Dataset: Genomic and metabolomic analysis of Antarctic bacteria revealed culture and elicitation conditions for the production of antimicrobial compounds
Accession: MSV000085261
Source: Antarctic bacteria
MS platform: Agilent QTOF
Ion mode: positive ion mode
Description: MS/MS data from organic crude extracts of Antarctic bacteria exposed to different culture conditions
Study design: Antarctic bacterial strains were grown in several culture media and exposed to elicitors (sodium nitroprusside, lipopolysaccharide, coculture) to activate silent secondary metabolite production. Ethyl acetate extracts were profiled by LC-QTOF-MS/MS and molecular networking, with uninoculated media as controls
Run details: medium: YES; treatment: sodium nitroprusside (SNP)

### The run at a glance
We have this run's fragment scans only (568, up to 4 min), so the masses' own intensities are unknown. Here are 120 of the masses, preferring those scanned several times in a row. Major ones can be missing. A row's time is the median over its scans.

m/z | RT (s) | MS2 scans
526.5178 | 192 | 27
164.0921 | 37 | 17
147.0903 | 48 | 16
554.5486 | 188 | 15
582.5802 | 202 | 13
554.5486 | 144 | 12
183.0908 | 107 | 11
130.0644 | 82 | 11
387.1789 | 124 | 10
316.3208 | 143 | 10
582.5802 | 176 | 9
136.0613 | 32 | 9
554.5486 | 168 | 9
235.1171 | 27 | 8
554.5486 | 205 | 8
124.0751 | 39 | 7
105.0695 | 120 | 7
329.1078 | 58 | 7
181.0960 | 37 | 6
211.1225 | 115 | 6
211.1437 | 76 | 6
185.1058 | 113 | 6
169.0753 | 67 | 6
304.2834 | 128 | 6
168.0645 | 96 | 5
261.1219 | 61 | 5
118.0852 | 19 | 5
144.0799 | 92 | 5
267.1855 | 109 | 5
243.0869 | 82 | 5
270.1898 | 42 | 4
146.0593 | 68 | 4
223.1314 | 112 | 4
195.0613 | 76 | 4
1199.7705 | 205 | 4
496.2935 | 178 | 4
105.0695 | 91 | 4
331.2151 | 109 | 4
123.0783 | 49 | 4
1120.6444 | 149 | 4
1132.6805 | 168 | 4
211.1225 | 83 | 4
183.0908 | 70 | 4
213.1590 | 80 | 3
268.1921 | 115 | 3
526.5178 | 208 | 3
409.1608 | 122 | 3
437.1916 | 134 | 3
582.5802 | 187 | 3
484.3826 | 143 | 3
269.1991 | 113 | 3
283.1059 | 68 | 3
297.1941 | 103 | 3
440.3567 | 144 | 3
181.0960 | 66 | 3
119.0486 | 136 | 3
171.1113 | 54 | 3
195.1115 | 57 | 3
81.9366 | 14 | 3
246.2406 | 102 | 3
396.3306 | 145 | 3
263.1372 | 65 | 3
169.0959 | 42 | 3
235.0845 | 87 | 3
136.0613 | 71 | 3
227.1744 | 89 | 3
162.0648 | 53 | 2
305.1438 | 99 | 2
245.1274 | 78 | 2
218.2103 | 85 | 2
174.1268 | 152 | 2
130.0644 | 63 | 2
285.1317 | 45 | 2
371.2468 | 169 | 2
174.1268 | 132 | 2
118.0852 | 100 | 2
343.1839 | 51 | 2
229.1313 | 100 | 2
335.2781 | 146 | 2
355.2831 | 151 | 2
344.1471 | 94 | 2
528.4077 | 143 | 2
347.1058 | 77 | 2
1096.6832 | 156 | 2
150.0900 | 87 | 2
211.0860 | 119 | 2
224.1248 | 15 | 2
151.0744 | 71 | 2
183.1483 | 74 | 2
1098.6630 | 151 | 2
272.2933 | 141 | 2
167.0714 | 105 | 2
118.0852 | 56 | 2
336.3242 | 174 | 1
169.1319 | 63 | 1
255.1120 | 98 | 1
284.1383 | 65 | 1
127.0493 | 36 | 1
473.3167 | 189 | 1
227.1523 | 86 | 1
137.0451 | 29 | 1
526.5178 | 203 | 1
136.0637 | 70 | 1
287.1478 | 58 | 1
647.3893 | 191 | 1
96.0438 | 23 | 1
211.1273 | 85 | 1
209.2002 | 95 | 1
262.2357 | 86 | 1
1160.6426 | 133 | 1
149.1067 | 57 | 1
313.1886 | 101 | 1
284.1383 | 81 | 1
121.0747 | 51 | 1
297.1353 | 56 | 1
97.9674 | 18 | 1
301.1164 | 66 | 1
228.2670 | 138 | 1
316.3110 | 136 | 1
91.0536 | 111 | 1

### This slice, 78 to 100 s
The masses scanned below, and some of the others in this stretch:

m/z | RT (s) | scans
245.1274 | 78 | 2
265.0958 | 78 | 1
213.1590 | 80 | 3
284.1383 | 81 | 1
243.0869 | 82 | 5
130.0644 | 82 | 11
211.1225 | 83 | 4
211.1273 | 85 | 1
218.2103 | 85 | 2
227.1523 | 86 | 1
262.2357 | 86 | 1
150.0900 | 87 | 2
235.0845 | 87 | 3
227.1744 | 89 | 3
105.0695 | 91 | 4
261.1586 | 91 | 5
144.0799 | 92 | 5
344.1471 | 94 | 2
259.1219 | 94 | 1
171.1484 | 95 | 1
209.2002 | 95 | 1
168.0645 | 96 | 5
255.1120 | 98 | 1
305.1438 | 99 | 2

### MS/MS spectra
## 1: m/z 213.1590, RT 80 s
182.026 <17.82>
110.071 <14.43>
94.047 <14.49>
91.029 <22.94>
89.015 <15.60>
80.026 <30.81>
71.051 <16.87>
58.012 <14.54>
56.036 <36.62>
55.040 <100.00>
The ion is C11H21N2O2+. A better scan would help confirm this. Estimated probability 0.97.
Fragment ions:
91.029: C5H3N2+

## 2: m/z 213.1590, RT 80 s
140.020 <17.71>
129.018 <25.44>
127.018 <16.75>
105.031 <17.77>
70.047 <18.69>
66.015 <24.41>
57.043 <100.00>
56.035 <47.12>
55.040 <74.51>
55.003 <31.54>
Ion formula probably C11H21N2O2+. A better scan would help confirm this. Much of the strong signal is not assigned to this ion.

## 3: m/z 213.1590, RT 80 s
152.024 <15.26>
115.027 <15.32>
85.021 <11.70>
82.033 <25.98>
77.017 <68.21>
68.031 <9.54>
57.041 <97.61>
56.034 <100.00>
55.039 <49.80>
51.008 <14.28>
Ion formula probably C11H21N2O2+. A better scan would help confirm this. Much of the strong signal is not assigned to this ion.

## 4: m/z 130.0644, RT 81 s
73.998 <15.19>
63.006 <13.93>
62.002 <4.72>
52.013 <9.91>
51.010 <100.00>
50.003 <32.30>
[M+H]+ of C9H7N, probably Quinoline, c1ccc2ncccc2c1. Estimated probability 0.74.
Fragment ions:
50.003: C3N+ loss of C6H8
62.002: C4N+ loss of C5H8
Candidates for C9H7N [M+H]+, with the chance of each:
Quinoline, c1ccc2ncccc2c1, p=0.74
Isoquinoline, c1ccc2cnccc2c1, p=0.06
other, p=0.20

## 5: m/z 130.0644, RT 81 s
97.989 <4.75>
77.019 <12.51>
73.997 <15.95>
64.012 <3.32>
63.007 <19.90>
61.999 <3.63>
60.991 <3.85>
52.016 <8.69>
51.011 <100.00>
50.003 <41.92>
[M+H]+ of C9H7N, probably Quinoline, c1ccc2ncccc2c1. Estimated probability 0.74.
Fragment ions:
50.003: C3N+ loss of C6H8
Candidates for C9H7N [M+H]+, with the chance of each:
Quinoline, c1ccc2ncccc2c1, p=0.74
Isoquinoline, c1ccc2cnccc2c1, p=0.06
other, p=0.20

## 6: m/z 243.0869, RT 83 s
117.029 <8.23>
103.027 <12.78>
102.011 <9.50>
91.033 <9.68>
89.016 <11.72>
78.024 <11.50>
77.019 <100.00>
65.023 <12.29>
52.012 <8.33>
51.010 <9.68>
The ion is C12H11N4O2+. A better scan would help confirm this. Much of the strong signal is not assigned to this ion.

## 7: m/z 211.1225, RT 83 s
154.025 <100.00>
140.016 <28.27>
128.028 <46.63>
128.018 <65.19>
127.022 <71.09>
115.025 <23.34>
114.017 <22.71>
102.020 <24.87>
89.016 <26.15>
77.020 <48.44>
The ion is C14H15N2+. A better scan would help confirm this. Much of the strong signal is not assigned to this ion.

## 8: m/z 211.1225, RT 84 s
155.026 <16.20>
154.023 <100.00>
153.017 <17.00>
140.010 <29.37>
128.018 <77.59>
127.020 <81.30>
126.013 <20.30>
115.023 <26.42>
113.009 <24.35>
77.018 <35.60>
The ion is C14H15N2+. A better scan would help confirm this. Much of the strong signal is not assigned to this ion.

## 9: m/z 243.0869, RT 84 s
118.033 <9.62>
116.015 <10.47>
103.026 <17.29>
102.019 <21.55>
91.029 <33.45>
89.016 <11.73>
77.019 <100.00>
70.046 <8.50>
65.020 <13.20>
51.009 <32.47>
The ion is C12H11N4O2+. A better scan would help confirm this. Much of the strong signal is not assigned to this ion.

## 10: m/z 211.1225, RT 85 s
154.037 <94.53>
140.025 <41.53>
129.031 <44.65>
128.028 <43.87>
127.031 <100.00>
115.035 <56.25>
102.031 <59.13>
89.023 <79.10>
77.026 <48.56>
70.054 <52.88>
Ion formula probably C14H15N2+. A better scan would help confirm this. Much of the strong signal is not assigned to this ion.

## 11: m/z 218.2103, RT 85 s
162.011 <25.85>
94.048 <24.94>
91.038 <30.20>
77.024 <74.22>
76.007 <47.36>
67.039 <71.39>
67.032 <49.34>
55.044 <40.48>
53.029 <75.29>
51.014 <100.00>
Ion formula probably C12H28NO2+. A better scan would help confirm this. Much of the strong signal is not assigned to this ion.

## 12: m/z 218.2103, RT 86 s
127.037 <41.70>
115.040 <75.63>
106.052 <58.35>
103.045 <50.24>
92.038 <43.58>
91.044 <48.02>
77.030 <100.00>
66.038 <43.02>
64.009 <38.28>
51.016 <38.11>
Ion formula probably C12H28NO2+. A better scan would help confirm this. Much of the strong signal is not assigned to this ion.

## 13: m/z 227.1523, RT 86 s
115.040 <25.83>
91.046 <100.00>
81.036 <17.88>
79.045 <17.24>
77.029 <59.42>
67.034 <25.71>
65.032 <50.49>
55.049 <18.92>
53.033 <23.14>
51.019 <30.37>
Ion formula probably C15H19N2+. A better scan would help confirm this. Much of the strong signal is not assigned to this ion.

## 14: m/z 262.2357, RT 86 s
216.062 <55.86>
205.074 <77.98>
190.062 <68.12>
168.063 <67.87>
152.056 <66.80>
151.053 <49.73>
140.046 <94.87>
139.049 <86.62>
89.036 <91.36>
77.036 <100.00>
Ion formula probably C14H32NO3+. A better scan would help confirm this. Much of the strong signal is not assigned to this ion.

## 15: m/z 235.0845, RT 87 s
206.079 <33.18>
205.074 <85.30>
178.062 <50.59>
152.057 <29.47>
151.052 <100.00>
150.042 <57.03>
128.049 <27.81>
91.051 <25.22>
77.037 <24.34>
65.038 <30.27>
[M+Na]+ of C13H12N2O; best candidate, uncertain: 1,3-Diphenylurea, O=C(Nc1ccccc1)Nc1ccccc1. A better scan would help confirm this. Estimated probability 0.53.
Fragment ions:
65.038: C5H5+
128.049: C9H6N+
178.062: C11H9NNa+ loss of C2H3NO
205.074: C12H10N2Na+ loss of CH2O
Candidates for C13H12N2O [M+Na]+, with the chance of each:
1,3-Diphenylurea, O=C(Nc1ccccc1)Nc1ccccc1, p=0.53
2-[(E)-(phenylhydrazinylidene)methyl]phenol, Oc1ccccc1C=NNc1ccccc1, p=0.11
other, p=0.36

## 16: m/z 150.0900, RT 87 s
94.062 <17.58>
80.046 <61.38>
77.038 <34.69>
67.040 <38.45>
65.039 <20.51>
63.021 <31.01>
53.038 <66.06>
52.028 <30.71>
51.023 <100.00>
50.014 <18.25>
The ion is C9H12NO+. A better scan would help confirm this. Estimated probability 0.97.
Fragment ions:
51.023: C4H3+ loss of C5H9NO
53.038: C4H5+ loss of C5H7NO
65.039: C5H5+ loss of C4H7NO
77.038: C6H5+ loss of C3H7NO

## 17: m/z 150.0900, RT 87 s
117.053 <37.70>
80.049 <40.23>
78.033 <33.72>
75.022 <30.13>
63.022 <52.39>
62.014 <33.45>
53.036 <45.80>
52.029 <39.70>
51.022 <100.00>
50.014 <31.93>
Likely formula C9H11NO ([M+H]+, ion C9H12NO+). Estimated probability 0.89.
Fragment ions:
51.022: C4H3+ loss of C5H9NO
63.022: C5H3+ loss of C4H9NO
78.033: C5H4N+ loss of C4H8O
80.049: C5H6N+ loss of C4H6O
Candidates for C9H11NO [M+H]+, with the chance of each:
4-(Dimethylamino)benzaldehyde, CN(C)c1ccc(C=O)cc1, p=0.16
6-methyl-2,3-dihydro-1H-isoindol-4-ol, Cc1cc(O)c2c(c1)CNC2, p=0.05
other, p=0.79

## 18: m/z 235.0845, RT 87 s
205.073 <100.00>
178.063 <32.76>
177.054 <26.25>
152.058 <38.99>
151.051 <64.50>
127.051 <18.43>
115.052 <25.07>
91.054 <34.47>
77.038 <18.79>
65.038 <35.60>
[M+Na]+ of C13H12N2O; best candidate, uncertain: 1,3-Diphenylurea, O=C(Nc1ccccc1)Nc1ccccc1. A better scan would help confirm this. Estimated probability 0.53.
Fragment ions:
65.038: C5H5+
77.038: C6H5+
91.054: C7H7+
205.073: C12H10N2Na+ loss of CH2O
Candidates for C13H12N2O [M+Na]+, with the chance of each:
1,3-Diphenylurea, O=C(Nc1ccccc1)Nc1ccccc1, p=0.53
2-[(E)-(phenylhydrazinylidene)methyl]phenol, Oc1ccccc1C=NNc1ccccc1, p=0.11
other, p=0.36

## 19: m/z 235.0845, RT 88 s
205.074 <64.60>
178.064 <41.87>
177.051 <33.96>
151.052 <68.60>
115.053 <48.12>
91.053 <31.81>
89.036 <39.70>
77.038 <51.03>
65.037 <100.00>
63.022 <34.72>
[M+Na]+ of C13H12N2O; best candidate, uncertain: 1,3-Diphenylurea, O=C(Nc1ccccc1)Nc1ccccc1. Estimated probability 0.57.
Fragment ions:
77.038: C6H5+
91.053: C7H7+
178.064: C13H8N+
205.074: C12H10N2Na+ loss of CH2O
Candidates for C13H12N2O [M+Na]+, with the chance of each:
1,3-Diphenylurea, O=C(Nc1ccccc1)Nc1ccccc1, p=0.57
2-[(E)-(phenylhydrazinylidene)methyl]phenol, Oc1ccccc1C=NNc1ccccc1, p=0.16
other, p=0.27

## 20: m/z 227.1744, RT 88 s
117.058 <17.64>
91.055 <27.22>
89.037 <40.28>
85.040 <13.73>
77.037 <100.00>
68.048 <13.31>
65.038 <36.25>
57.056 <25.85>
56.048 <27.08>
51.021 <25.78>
Ion formula probably C12H23N2O2+. A better scan would help confirm this. Estimated probability 0.70.
Fragment ions:
51.021: C4H3+
56.048: C3H6N+
65.038: C5H5+
68.048: C4H6N+
77.037: C6H5+
85.040: C3H5N2O+
89.037: C7H5+
91.055: C7H7+
Candidates for C12H22N2O2 [M+H]+, with the chance of each:
1-N,2-N-bis(prop-2-enoxy)cyclohexane-1,2-diamine, C=CCONC1CCCCC1NOCC=C, p=0.10
CC(=NOCC(O)CNC(C)(C)C)C1C=C1 (in silico), p=0.08
other, p=0.82

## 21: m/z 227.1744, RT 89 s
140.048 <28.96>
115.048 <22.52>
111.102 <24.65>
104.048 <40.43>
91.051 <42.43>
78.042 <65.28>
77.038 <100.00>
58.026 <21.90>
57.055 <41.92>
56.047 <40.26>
Ion formula probably C12H23N2O2+. A better scan would help confirm this. Estimated probability 0.70.
Fragment ions:
77.038: C6H5+
91.051: C2H7N2O2+
104.048: C7H6N+
Candidates for C12H22N2O2 [M+H]+, with the chance of each:
1-N,2-N-bis(prop-2-enoxy)cyclohexane-1,2-diamine, C=CCONC1CCCCC1NOCC=C, p=0.10
CC(=NOCC(O)CNC(C)(C)C)C1C=C1 (in silico), p=0.08
other, p=0.82

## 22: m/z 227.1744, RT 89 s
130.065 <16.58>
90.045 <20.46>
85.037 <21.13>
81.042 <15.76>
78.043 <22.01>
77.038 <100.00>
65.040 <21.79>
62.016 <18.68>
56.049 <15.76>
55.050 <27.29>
Ion formula probably C12H23N2O2+. A better scan would help confirm this. Estimated probability 0.70.
Fragment ions:
56.049: C3H6N+
65.040: C5H5+
77.038: C6H5+
Candidates for C12H22N2O2 [M+H]+, with the chance of each:
1-N,2-N-bis(prop-2-enoxy)cyclohexane-1,2-diamine, C=CCONC1CCCCC1NOCC=C, p=0.10
CC(=NOCC(O)CNC(C)(C)C)C1C=C1 (in silico), p=0.08
other, p=0.82

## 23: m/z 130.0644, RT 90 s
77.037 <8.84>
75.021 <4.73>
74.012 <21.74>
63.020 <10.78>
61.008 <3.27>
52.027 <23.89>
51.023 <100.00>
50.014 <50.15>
The ion is C9H8N+. A better scan would help confirm this. Estimated probability 0.98.
Fragment ions:
51.023: C4H3+ loss of C5H5N

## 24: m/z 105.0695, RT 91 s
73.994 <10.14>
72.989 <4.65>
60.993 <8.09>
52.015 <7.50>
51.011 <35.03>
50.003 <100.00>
Ion formula probably C8H9+. Much of the strong signal is not assigned to this ion.

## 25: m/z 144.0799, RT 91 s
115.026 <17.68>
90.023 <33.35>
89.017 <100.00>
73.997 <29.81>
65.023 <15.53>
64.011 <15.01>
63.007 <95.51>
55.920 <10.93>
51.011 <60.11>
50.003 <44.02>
The ion is C10H10N+. A better scan would help confirm this. Much of the strong signal is not assigned to this ion.

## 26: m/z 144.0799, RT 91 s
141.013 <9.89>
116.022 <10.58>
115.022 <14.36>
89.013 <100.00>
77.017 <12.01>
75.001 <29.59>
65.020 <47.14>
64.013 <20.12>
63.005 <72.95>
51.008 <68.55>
The ion is C10H10N+. A better scan would help confirm this. Much of the strong signal is not assigned to this ion.

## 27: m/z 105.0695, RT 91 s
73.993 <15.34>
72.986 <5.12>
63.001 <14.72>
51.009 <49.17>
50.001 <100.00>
Ion formula probably C8H9+. Much of the strong signal is not assigned to this ion.

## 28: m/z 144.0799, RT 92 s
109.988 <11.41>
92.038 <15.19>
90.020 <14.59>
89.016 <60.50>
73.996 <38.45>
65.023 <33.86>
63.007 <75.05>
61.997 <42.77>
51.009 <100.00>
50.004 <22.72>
The ion is C10H10N+. A better scan would help confirm this. Much of the strong signal is not assigned to this ion.

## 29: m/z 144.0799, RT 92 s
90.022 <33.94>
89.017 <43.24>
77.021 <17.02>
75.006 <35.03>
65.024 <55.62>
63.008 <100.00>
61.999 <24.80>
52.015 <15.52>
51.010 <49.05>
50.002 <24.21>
The ion is C10H10N+. A better scan would help confirm this. Much of the strong signal is not assigned to this ion.

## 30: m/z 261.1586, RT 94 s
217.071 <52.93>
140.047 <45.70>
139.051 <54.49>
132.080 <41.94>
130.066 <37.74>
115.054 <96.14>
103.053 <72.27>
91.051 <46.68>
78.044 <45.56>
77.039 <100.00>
Likely formula C15H20N2O2 ([M+H]+, ion C15H21N2O2+). A better scan would help confirm this. Estimated probability 0.73.
Fragment ions:
77.039: C6H5+
91.051: C2H7N2O2+
103.053: C8H7+
115.054: C9H7+
130.066: C9H8N+
132.080: C9H10N+
139.051: C6H7N2O2+

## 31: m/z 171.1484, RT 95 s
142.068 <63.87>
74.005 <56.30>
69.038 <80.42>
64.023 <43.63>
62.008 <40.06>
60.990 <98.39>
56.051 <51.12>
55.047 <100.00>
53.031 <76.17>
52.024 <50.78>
Ion formula probably C9H19N2O+. A better scan would help confirm this. Much of the strong signal is not assigned to this ion.

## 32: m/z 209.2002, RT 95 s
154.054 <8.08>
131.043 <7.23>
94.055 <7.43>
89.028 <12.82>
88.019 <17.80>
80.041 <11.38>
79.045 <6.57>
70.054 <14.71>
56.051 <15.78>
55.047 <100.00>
Ion formula probably C13H25N2+. A better scan would help confirm this. Much of the strong signal is not assigned to this ion.

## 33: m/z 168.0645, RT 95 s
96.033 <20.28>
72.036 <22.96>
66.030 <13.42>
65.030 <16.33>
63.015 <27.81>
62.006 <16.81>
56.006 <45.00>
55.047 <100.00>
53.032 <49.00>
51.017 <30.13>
Ion formula probably C8H10NO3+. A better scan would help confirm this. Much of the strong signal is not assigned to this ion.

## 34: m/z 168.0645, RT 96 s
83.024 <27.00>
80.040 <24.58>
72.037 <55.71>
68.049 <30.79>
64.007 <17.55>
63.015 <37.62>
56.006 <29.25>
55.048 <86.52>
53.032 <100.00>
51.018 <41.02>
Ion formula probably C8H10NO3+. Much of the strong signal is not assigned to this ion.

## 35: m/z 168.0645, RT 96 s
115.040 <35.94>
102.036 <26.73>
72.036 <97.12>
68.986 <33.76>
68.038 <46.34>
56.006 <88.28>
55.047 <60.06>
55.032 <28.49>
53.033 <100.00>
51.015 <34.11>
Ion formula probably C8H10NO3+. A better scan would help confirm this. Much of the strong signal is not assigned to this ion.

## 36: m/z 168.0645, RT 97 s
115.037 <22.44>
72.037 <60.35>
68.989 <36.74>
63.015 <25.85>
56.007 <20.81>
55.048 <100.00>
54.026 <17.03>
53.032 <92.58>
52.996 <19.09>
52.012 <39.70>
Ion formula probably C8H10NO3+. A better scan would help confirm this. Much of the strong signal is not assigned to this ion.

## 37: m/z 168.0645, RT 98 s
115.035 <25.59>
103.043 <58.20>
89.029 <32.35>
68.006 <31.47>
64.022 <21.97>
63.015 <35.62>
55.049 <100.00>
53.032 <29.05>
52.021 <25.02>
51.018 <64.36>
Ion formula probably C8H10NO3+. Much of the strong signal is not assigned to this ion.

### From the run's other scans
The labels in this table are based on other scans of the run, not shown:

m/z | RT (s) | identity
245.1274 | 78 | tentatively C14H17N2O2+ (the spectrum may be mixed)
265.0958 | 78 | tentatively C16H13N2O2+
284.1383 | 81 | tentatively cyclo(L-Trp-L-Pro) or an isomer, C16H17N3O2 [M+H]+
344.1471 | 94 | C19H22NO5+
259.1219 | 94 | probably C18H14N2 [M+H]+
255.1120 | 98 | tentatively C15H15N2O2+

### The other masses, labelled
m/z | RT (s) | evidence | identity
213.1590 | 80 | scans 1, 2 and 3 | probably C11H21N2O2+
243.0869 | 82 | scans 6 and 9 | probably C12H11N4O2+ (the spectrum may be mixed)
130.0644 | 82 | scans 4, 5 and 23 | likely Quinoline, C9H7N [M+H]+
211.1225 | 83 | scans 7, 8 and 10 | probably C14H15N2+ (the spectrum may be mixed)
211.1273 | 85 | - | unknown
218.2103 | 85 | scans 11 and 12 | tentatively C12H28NO2+ (the spectrum may be mixed)
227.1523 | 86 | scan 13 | tentatively C15H19N2+ (the spectrum may be mixed)
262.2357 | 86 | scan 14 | tentatively C14H32NO3+ (the spectrum may be mixed)
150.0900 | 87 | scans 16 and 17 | probably C9H11NO [M+H]+
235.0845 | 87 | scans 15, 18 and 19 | tentatively 1,3-Diphenylurea, C13H12N2O [M+Na]+, usually a lab contaminant
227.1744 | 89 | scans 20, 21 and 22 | tentatively C12H23N2O2+
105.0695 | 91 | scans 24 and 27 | tentatively C8H9+ (the spectrum may be mixed)
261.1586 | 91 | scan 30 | probably C15H20N2O2 [M+H]+
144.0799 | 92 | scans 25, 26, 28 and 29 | probably C10H10N+ (the spectrum may be mixed)
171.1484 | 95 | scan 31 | tentatively C9H19N2O+ (the spectrum may be mixed)
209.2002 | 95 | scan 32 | tentatively C13H25N2+ (the spectrum may be mixed)
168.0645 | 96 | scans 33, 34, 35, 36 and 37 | tentatively C8H10NO3+ (the spectrum may be mixed)
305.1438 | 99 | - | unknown